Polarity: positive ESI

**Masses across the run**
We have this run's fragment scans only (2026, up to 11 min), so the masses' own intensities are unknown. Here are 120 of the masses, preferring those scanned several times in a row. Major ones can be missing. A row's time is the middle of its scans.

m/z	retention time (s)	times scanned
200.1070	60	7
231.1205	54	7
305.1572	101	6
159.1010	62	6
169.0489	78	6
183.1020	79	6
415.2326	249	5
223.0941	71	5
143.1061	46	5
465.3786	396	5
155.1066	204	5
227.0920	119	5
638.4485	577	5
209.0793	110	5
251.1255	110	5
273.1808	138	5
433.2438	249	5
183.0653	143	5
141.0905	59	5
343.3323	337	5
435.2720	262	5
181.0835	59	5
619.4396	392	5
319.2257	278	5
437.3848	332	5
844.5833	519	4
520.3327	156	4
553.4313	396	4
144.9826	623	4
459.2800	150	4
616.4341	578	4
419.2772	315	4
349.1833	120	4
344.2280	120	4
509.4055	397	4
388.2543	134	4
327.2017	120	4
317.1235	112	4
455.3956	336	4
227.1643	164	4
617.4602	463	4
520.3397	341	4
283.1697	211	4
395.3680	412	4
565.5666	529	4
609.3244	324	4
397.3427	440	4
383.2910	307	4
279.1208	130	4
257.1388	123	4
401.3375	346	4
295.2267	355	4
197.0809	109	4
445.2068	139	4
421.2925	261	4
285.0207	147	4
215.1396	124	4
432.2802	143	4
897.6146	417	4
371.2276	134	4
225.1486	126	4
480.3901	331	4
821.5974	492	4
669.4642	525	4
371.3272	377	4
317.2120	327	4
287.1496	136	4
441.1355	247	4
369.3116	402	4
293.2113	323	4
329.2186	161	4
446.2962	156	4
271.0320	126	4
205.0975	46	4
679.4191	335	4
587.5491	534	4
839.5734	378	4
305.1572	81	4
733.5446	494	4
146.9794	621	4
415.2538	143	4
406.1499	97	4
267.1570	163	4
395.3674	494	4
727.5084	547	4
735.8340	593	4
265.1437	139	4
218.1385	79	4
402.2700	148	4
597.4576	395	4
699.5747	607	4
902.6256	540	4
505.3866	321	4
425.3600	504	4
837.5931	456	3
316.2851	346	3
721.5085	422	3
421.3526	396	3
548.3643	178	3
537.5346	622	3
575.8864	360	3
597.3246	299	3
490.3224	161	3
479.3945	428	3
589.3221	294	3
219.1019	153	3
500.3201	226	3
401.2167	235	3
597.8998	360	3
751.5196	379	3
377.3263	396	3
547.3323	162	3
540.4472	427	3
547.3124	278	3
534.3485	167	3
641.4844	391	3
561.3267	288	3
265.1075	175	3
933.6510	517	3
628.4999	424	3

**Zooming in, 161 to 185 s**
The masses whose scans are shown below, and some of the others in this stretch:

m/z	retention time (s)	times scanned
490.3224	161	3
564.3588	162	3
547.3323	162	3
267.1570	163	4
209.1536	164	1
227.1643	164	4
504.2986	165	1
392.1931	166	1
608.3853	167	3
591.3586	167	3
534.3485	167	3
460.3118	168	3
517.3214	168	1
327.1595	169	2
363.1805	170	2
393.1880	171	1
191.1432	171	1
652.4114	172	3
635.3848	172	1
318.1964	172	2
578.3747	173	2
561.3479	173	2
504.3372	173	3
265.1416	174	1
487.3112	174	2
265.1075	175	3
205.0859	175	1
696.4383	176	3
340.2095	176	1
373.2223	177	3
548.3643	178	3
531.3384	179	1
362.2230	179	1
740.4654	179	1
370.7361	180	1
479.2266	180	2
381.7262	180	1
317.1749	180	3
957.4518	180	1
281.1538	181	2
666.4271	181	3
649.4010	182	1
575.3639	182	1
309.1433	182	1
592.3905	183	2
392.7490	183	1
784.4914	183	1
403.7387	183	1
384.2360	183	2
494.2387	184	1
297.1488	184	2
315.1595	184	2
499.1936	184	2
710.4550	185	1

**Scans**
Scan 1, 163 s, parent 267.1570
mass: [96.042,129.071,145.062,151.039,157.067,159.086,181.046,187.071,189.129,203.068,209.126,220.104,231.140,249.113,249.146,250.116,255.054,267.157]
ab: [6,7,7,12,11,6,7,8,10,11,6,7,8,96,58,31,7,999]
Ion formula C13H24NaO4+; adduct and structure open.

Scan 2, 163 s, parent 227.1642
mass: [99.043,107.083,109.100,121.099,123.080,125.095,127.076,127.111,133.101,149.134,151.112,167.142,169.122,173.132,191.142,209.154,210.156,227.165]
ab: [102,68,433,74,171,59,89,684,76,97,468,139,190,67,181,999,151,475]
Ion C13H23O3+, likely [M+H]+ of C13H22O3; structure open. This scan alone may not settle the call.
Peaks: 227.165 C13H23O3+ (precursor); 209.154 C13H21O2+ loss of H2O; 191.142 C13H19O+ loss of 2 H2O; 173.132 C13H17+ loss of 3 H2O; 169.122 C10H17O2+ loss of C3H6O; 167.142 C11H19O+ loss of C2H4O2; 151.112 C10H15O+ loss of C3H8O2; 133.101 C10H13+; 127.111 C8H15O+ loss of C5H8O2; 123.080 C8H11O+ loss of C5H12O2; 109.100 C8H13+ loss of C5H10O3; 99.043 C5H7O2+ loss of C8H16O

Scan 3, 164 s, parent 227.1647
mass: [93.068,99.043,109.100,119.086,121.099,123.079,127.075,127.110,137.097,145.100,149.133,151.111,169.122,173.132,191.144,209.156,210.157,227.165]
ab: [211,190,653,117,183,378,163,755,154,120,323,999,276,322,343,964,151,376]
Ion formula C13H23O3+; adduct and structure open. This scan alone may not settle the call.

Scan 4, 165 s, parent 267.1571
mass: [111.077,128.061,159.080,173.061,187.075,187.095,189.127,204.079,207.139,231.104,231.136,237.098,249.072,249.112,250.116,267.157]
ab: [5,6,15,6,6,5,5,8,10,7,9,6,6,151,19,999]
Ion formula probably C13H24NaO4+. This scan alone may not settle the call.

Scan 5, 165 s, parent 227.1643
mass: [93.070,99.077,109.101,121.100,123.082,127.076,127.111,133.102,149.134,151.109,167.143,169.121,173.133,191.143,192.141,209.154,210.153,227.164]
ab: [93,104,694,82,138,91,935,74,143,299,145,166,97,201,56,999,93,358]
Ion C13H23O3+, likely [M+H]+ of C13H22O3; structure open. This scan alone may not settle the call.
Peaks: 227.164 C13H23O3+ (precursor); 209.154 C13H21O2+ loss of H2O; 191.143 C13H19O+ loss of 2 H2O; 173.133 C13H17+ loss of 3 H2O; 167.143 C11H19O+ loss of C2H4O2; 133.102 C10H13+; 127.111 C8H15O+ loss of C5H8O2; 127.076 C7H11O2+ loss of C6H12O; 121.100 C9H13+ loss of C4H10O3; 109.101 C8H13+ loss of C5H10O3; 93.070 C7H9+ loss of C6H14O3

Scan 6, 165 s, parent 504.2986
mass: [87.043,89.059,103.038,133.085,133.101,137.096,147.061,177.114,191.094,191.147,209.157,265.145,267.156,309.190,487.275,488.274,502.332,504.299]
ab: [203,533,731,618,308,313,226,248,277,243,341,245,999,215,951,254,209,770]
Fragments with one fitting formula: 137.096 C9H13O+, 133.101 C10H13+. Formula: undetermined. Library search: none.

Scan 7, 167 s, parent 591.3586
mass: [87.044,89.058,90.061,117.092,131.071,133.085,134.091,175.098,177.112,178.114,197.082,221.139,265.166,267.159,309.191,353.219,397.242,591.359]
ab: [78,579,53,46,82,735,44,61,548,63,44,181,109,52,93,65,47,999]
Likely HO-PEG13-OH, OCCOCCOCCOCCOCCOCCOCCOCCOCCOCCOCCOCCOCCO (C26H54O14, [M+H]+). This scan alone may not settle the call.
Peaks: 591.359 C26H55O14+ (precursor); 397.242 C18H37O9+ (piece *CCOCCOCCOCCOCCOCCOCCOCCOCCO); 309.191 C14H29O7+ (piece *CCOCCOCCOCCOCCOCCOCCO); 267.159 C15H23O4+; 221.139 C10H21O5+ (piece *CCOCCOCCOCCOCCO); 133.085 C6H13O3+ (piece *CCOCCOCCO); 131.071 C6H11O3+; 117.092 C6H13O2+; 87.044 C4H7O2+
Chance of each structure for C26H54O14 [M+H]+: HO-PEG13-OH, OCCOCCOCCOCCOCCOCCOCCOCCOCCOCCOCCOCCOCCO 78%; something else 22%

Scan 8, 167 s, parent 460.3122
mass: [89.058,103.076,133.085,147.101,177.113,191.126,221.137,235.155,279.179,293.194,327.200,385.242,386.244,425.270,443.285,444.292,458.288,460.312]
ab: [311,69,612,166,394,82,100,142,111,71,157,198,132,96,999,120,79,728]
Ion formula probably C20H46NO10+. This spectrum alone may not be enough to confirm it.
Peaks: 460.312 C20H46NO10+ (precursor); 443.285 C20H43O10+ loss of NH3; 385.242 C17H37O9+ loss of C3H9NO; 327.200 C14H31O8+ loss of C6H15NO2; 147.101 C7H15O3+; 133.085 C6H13O3+; 103.076 C5H11O2+

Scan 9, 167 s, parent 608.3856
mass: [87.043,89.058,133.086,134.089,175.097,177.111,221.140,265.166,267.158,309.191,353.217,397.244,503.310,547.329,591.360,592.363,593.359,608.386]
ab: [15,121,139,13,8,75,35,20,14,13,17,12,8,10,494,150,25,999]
Appears at about the same time as scan 7, and the two masses fit one molecule, C26H54O14, as [M+H]+ there and [M+NH4]+ here. Likely HO-PEG13-OH, OCCOCCOCCOCCOCCOCCOCCOCCOCCOCCOCCOCCOCCO (C26H54O14, [M+NH4]+).
Peaks: 608.386 C26H58NO14+ (precursor); 591.360 C26H55O14+ loss of NH3; 133.086 C6H13O3+ (piece *CCOCCOCCO)
Chance of each structure for C26H54O14 [M+NH4]+: HO-PEG13-OH, OCCOCCOCCOCCOCCOCCOCCOCCOCCOCCOCCOCCOCCO 85%; something else 15%

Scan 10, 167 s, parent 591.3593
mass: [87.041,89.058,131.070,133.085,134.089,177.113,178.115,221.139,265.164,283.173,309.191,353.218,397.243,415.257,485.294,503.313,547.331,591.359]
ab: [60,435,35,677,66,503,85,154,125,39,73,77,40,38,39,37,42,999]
Best structure, with high confidence: HO-PEG13-OH, OCCOCCOCCOCCOCCOCCOCCOCCOCCOCCOCCOCCOCCO (C26H54O14, [M+H]+).
Peaks: 591.359 C26H55O14+ (precursor); 547.331 C24H51O13+ loss of C2H4O; 485.294 C22H45O11+ (piece *CCOCCOCCOCCOCCOCCOCCOCCOCCOCCOCCO); 397.243 C18H37O9+ (piece *CCOCCOCCOCCOCCOCCOCCOCCOCCO); 353.218 C16H33O8+ (piece *CCOCCOCCOCCOCCOCCOCCOCCO); 309.191 C14H29O7+ (piece *CCOCCOCCOCCOCCOCCOCCO); 265.164 C12H25O6+ (piece *CCOCCOCCOCCOCCOCCO); 221.139 C10H21O5+ (piece *CCOCCOCCOCCOCCO); 133.085 C6H13O3+ (piece *CCOCCOCCO); 131.070 C6H11O3+
Chance of each structure for C26H54O14 [M+H]+: HO-PEG13-OH, OCCOCCOCCOCCOCCOCCOCCOCCOCCOCCOCCOCCOCCO 91%; something else 9%

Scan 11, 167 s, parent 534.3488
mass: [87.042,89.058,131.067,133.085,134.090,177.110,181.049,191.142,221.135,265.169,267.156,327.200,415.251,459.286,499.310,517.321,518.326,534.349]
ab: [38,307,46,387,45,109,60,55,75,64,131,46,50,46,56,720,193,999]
Ion formula probably C23H52NO12+. This scan alone may not settle the call.
Peaks: 534.349 C23H52NO12+ (precursor); 517.321 C23H49O12+ loss of NH3; 499.310 C23H47O11+ loss of H2O + NH3; 327.200 C14H31O8+; 191.142 C13H19O+; 181.049 C9H9O4+; 133.085 C6H13O3+

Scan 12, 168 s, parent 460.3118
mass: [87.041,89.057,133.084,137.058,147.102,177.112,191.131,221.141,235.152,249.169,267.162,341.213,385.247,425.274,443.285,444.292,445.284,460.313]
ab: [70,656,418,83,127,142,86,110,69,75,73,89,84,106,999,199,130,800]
Precursor loses NH3 to 443.285, H2O + NH3 to 425.274. Fragments with one fitting formula: 147.102 C7H15O3+. Formula: undetermined. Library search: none.

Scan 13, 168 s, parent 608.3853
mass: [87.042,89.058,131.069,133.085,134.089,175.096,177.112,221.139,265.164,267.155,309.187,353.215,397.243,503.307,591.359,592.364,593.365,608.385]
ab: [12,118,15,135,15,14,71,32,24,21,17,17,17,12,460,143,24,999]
Appears at about the same time as scan 7, and together they fit one molecule, C26H54O14, as [M+H]+ there and [M+NH4]+ here. Likely HO-PEG13-OH, OCCOCCOCCOCCOCCOCCOCCOCCOCCOCCOCCOCCOCCO (C26H54O14, [M+NH4]+). Likely class: Organooxygen compounds.
Peaks: 608.385 C26H58NO14+ (precursor); 591.359 C26H55O14+ loss of NH3; 265.164 C12H25O6+ (piece *CCOCCOCCOCCOCCOCCO); 221.139 C10H21O5+ (piece *CCOCCOCCOCCOCCO); 133.085 C6H13O3+ (piece *CCOCCOCCO)
Chance of each structure for C26H54O14 [M+NH4]+: HO-PEG13-OH, OCCOCCOCCOCCOCCOCCOCCOCCOCCOCCOCCOCCOCCO 84%; something else 16%

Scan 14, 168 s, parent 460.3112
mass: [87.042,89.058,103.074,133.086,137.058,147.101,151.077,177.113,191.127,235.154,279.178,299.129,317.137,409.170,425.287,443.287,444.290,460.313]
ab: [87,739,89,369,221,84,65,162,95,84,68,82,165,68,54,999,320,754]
Fragments with one fitting formula: 133.086 C6H13O3+. Possible markers: 133.086 (polyethylene glycol unit). Formula: undetermined. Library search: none.

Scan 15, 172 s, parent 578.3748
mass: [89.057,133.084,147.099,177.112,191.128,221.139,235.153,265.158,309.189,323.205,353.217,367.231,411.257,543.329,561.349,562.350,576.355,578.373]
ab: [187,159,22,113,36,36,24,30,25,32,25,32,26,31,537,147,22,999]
Ion C25H56NO13+, likely [M+NH4]+ of C25H52O13; structure open.
Peaks: 578.373 C25H56NO13+ (precursor); 561.349 C25H53O13+ loss of NH3; 265.158 C19H21O+; 235.153 C11H23O5+; 191.128 C9H19O4+
Chance of each structure for C25H52O13 [M+NH4]+: COCCOCCOCCOCCOCCOCCOCCOCCOCCOCCOCCOCCO 53%; something else 47%

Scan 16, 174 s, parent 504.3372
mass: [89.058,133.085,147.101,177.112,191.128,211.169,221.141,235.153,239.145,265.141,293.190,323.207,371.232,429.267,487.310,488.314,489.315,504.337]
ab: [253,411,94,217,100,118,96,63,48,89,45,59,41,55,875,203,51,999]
Ion C22H50NO11+, likely [M+NH4]+ of C22H46O11; structure open.
Peaks: 504.337 C22H50NO11+ (precursor); 487.310 C22H47O11+ loss of NH3; 429.267 C19H41O10+ loss of C3H9NO; 221.141 C13H19NO2+•; 211.169 C13H23O2+; 191.128 C9H19O4+; 147.101 C7H15O3+; 133.085 C6H13O3+
Chance of each structure for C22H46O11 [M+NH4]+: CC(O)COC(C)COCCOCCOCCOCCOCCOCCOCCOCCO (in silico) 6%; COCCOCCOCCOCCOCCOCCOCCOCCOCCOCCCO 6%; COCCOCCOCCOCCOCCOCCOCCOCCOCCOCCOC 5%; something else 83%

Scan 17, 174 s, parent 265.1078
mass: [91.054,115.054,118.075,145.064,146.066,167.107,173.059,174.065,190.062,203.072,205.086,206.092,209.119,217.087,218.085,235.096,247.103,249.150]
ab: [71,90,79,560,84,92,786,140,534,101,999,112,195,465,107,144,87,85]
Ion formula C14H17O5+; adduct and structure open.
Peaks: 235.096 C13H15O4+ loss of CH2O; 205.086 C12H13O3+ loss of C2H4O2; 190.062 C11H10O3+•; 173.059 C11H9O2+ loss of C3H8O3; 167.107 C10H15O2+ loss of C4H2O3; 145.064 C10H9O+ loss of C4H8O4; 115.054 C9H7+ loss of C5H10O5; 91.054 C7H7+ loss of C7H10O5

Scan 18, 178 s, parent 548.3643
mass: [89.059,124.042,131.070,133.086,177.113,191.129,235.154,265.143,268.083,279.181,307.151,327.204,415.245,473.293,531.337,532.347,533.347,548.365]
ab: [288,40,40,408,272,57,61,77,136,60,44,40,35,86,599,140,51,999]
Ion formula C24H54NO12+; adduct and structure open. This ion alone may not settle the call.
Peaks: 548.365 C24H54NO12+ (precursor); 531.337 C24H51O12+ loss of NH3; 265.143 C15H21O4+; 235.154 C11H23O5+; 133.086 C6H13O3+; 131.070 C6H11O3+; 89.059 C4H9O2+

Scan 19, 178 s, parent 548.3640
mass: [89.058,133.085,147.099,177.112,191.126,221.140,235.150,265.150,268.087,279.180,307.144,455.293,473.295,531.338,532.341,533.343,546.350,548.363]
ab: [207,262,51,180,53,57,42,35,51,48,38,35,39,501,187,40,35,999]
Ion formula probably C24H54NO12+. This ion alone may not settle the call.
Peaks: 548.363 C24H54NO12+ (precursor); 531.338 C24H51O12+ loss of NH3; 473.295 C21H45O11+ loss of C3H9NO; 279.180 C13H27O6+; 221.140 C13H19NO2+•; 133.085 C6H13O3+

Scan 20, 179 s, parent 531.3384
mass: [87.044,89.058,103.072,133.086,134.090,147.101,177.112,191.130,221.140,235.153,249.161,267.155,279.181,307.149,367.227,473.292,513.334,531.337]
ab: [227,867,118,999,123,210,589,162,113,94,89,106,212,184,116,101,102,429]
Ion formula probably C24H51O12+.

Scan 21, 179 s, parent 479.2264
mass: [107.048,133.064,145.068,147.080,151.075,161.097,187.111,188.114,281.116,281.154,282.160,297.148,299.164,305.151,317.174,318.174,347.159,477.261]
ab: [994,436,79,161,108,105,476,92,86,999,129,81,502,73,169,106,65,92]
[M+H]+ of C25H34O9; a weak lead is OCC1OC(OC(CCc2ccc(O)cc2)CC(O)CCc2ccc(O)cc2)C(O)C(O)C1O or something close to it.
Peaks: 317.174 C19H25O4+ loss of C6H10O5; 299.164 C19H23O3+ loss of C6H12O6; 297.148 C19H21O3+ loss of C6H14O6; 281.154 C19H21O2+ loss of C6H14O7; 187.111 C13H15O+; 151.075 C9H11O2+; 147.080 C10H11O+; 133.064 C9H9O+
Chance of each structure for C25H34O9 [M+H]+: OCC1OC(OC(CCc2ccc(O)cc2)CC(O)CCc2ccc(O)cc2)C(O)C(O)C1O 32%; OCC1OC(OC(CCc2ccc(O)cc2)C(O)CCCc2ccc(O)cc2)C(O)C(O)C1O 4%; something else 64%

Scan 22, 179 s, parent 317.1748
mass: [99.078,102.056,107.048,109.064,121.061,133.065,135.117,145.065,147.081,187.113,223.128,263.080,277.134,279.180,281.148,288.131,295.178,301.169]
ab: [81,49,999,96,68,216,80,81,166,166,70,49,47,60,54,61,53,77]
Ion C19H25O4+, likely [M+H]+ of C19H24O4; structure open.

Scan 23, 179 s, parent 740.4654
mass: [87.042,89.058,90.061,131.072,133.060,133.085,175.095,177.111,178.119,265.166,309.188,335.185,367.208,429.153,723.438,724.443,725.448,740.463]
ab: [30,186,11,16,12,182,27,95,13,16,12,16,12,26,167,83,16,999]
Ion formula probably C32H70NO17+. This scan alone may not settle the call.
Peaks: 740.463 C32H70NO17+ (precursor); 723.438 C32H67O17+ loss of NH3; 335.185 C19H27O5+; 133.085 C6H13O3+

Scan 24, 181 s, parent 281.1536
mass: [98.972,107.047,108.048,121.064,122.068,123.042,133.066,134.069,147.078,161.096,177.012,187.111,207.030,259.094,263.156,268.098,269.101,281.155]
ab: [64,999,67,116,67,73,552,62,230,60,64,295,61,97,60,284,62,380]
Comes out with scan 22, and together they fit one molecule, C19H24O4, as [M+H]+ there and [M+H-2H2O]+ here. That would make the ion C19H21O2+.

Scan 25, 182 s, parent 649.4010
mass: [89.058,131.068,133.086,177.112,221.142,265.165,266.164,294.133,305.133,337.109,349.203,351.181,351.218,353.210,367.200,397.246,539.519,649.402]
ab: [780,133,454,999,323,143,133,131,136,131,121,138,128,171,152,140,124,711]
Ion formula probably C29H61O15+. This ion alone may not settle the call.

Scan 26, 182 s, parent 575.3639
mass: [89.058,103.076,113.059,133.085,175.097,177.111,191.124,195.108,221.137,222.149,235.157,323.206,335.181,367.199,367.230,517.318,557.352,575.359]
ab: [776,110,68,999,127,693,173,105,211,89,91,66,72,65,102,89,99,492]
Ion formula probably C26H55O13+. This scan alone may not settle the call.

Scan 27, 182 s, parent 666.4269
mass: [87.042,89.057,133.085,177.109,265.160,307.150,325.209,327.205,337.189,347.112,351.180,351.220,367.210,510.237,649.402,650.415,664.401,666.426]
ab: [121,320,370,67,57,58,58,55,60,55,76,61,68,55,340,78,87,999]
Ion formula probably C29H64NO15+. This scan alone may not settle the call.

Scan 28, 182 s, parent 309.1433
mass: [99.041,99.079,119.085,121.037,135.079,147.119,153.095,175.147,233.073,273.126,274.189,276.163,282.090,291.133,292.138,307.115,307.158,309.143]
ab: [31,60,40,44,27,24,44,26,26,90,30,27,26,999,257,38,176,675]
Precursor loses H2O to 291.133. Formula: undetermined. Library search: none.

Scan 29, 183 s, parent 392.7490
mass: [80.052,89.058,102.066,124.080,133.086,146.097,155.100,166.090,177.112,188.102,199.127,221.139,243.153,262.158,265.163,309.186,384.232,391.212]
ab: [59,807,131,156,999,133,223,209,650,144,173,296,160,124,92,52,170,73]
Fragments with one fitting formula: 146.097 C10H12N+, 133.086 C6H13O3+, 102.066 C3H8N3O+. Possible markers: 133.086 (polyethylene glycol unit). Formula: undetermined. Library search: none.

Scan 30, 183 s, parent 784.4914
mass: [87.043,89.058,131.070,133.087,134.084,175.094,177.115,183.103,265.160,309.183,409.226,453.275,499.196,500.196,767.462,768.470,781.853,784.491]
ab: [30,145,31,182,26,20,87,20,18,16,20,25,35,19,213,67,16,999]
Ion formula probably C34H74NO18+. This scan alone may not settle the call.
Peaks: 784.491 C34H74NO18+ (precursor); 767.462 C34H71O18+ loss of NH3; 133.087 C6H13O3+; 131.070 C6H11O3+; 87.043 C4H7O2+

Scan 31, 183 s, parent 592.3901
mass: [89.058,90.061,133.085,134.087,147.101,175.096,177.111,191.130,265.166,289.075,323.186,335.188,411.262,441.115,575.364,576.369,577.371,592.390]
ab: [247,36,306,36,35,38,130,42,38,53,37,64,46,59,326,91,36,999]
Ion C26H58NO13+, likely [M+NH4]+ of C26H54O13; structure open.

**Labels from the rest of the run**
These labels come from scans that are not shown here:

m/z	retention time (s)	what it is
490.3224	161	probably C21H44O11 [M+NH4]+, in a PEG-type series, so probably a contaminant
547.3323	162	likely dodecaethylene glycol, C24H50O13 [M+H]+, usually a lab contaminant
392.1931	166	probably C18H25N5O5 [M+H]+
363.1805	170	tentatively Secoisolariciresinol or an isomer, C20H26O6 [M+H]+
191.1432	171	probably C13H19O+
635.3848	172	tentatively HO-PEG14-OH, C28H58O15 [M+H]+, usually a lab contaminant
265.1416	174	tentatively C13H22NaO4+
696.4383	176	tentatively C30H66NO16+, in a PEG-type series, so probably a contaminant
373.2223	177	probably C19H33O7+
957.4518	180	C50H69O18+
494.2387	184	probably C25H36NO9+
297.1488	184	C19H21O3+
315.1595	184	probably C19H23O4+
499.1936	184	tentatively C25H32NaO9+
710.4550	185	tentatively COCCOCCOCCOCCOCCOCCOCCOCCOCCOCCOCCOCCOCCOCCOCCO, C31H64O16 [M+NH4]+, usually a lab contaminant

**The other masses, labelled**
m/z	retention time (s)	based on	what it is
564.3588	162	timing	probably [M+NH4]+ of the molecule that gives 547.3323 (likely dodecaethylene glycol), usually a lab contaminant
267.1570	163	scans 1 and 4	probably C13H24NaO4+
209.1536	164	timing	probably [M+H-H2O]+ of the molecule that gives 227.1643 (C13H22O3)
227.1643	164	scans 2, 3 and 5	probably C13H22O3 [M+H]+
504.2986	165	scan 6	unknown
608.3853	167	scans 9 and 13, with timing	probably [M+NH4]+ of the molecule that gives 591.3586 (likely HO-PEG13-OH), usually a lab contaminant
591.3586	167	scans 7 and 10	likely HO-PEG13-OH, C26H54O14 [M+H]+, usually a lab contaminant
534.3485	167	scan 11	tentatively C23H52NO12+, in a PEG-type series, so probably a contaminant
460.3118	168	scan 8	tentatively C20H46NO10+, in a PEG-type series, so probably a contaminant
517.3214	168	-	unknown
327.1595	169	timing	probably [M+H-2H2O]+ of the molecule that gives 363.1805 (tentatively Secoisolariciresinol or an isomer)
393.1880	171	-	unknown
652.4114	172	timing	probably [M+NH4]+ of the molecule that gives 635.3848 (tentatively HO-PEG14-OH), usually a lab contaminant
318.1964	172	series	likely a PEG-type polymer or detergent, one of a series with steps of C2H4O
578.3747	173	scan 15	probably C25H52O13 [M+NH4]+, in a PEG-type series, so probably a contaminant
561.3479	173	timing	probably [M+H]+ of the molecule that gives 578.3747 (C25H52O13), in a PEG-type series, so probably a contaminant
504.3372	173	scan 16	probably C22H46O11 [M+NH4]+, in a PEG-type series, so probably a contaminant
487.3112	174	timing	probably [M+H]+ of the molecule that gives 504.3372 (C22H46O11), in a PEG-type series, so probably a contaminant
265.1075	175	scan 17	C14H17O5+
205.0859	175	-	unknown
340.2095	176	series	likely a PEG-type polymer or detergent, one of a series with steps of C2H4O
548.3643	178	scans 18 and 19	probably C24H54NO12+, in a PEG-type series, so probably a contaminant
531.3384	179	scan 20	tentatively C24H51O12+
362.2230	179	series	likely a PEG-type polymer or detergent, one of a series with steps of C2H4O
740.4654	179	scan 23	tentatively C32H70NO17+, in a PEG-type series, so probably a contaminant
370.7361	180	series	likely a PEG-type polymer or detergent, one of a series with steps of C2H4O
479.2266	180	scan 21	tentatively OCC1OC(OC(CCc2ccc(O)cc2)CC(O)CCc2ccc(O)cc2)C(O)C(O)C1O or an isomer, C25H34O9 [M+H]+
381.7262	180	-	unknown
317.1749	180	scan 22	probably C19H24O4 [M+H]+
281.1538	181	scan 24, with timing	probably [M+H-2H2O]+ of the molecule that gives 317.1749 (C19H24O4)
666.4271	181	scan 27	tentatively C29H64NO15+
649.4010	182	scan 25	tentatively C29H61O15+
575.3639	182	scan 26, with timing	probably [M+H]+ of the molecule that gives 592.3905 (C26H54O13), in a PEG-type series, so probably a contaminant
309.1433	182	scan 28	unknown
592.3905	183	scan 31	probably C26H54O13 [M+NH4]+, in a PEG-type series, so probably a contaminant
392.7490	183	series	likely a PEG-type polymer or detergent, one of a series with steps of C2H4O
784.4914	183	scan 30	tentatively C34H74NO18+, in a PEG-type series, so probably a contaminant
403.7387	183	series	likely a PEG-type polymer or detergent, one of a series with steps of C2H4O
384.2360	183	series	likely a PEG-type polymer or detergent, one of a series with steps of C2H4O

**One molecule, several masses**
- At 162 s, 2 masses probably come from one molecule, likely dodecaethylene glycol (C24H50O13), usually a lab contaminant: 547.3323 [M+H]+ and 564.3588 [M+NH4]+.
- At 164 s, 2 masses probably come from one molecule, C13H22O3: 227.1643 [M+H]+ and 209.1536 [M+H-H2O]+.
- At 167 s, 2 masses probably come from one molecule, likely HO-PEG13-OH (C26H54O14), usually a lab contaminant: 591.3586 [M+H]+ and 608.3853 [M+NH4]+.
- At 170 s, 2 masses probably come from one molecule, tentatively Secoisolariciresinol or an isomer (C20H26O6): 363.1805 [M+H]+ and 327.1595 [M+H-2H2O]+.
- At 172 s, 2 masses probably come from one molecule, tentatively HO-PEG14-OH (C28H58O15), usually a lab contaminant: 635.3848 [M+H]+ and 652.4114 [M+NH4]+.
- At 173 s, 2 masses probably come from one molecule, C25H52O13, in a PEG-type series, so probably a contaminant: 578.3747 [M+NH4]+ and 561.3479 [M+H]+.
- At 173 s, 2 masses probably come from one molecule, C22H46O11, in a PEG-type series, so probably a contaminant: 504.3372 [M+NH4]+ and 487.3112 [M+H]+.
- At 180 s, 2 masses probably come from one molecule, C19H24O4: 317.1749 [M+H]+ and 281.1538 [M+H-2H2O]+.
- At 183 s, 2 masses probably come from one molecule, C26H54O13, in a PEG-type series, so probably a contaminant: 592.3905 [M+NH4]+ and 575.3639 [M+H]+.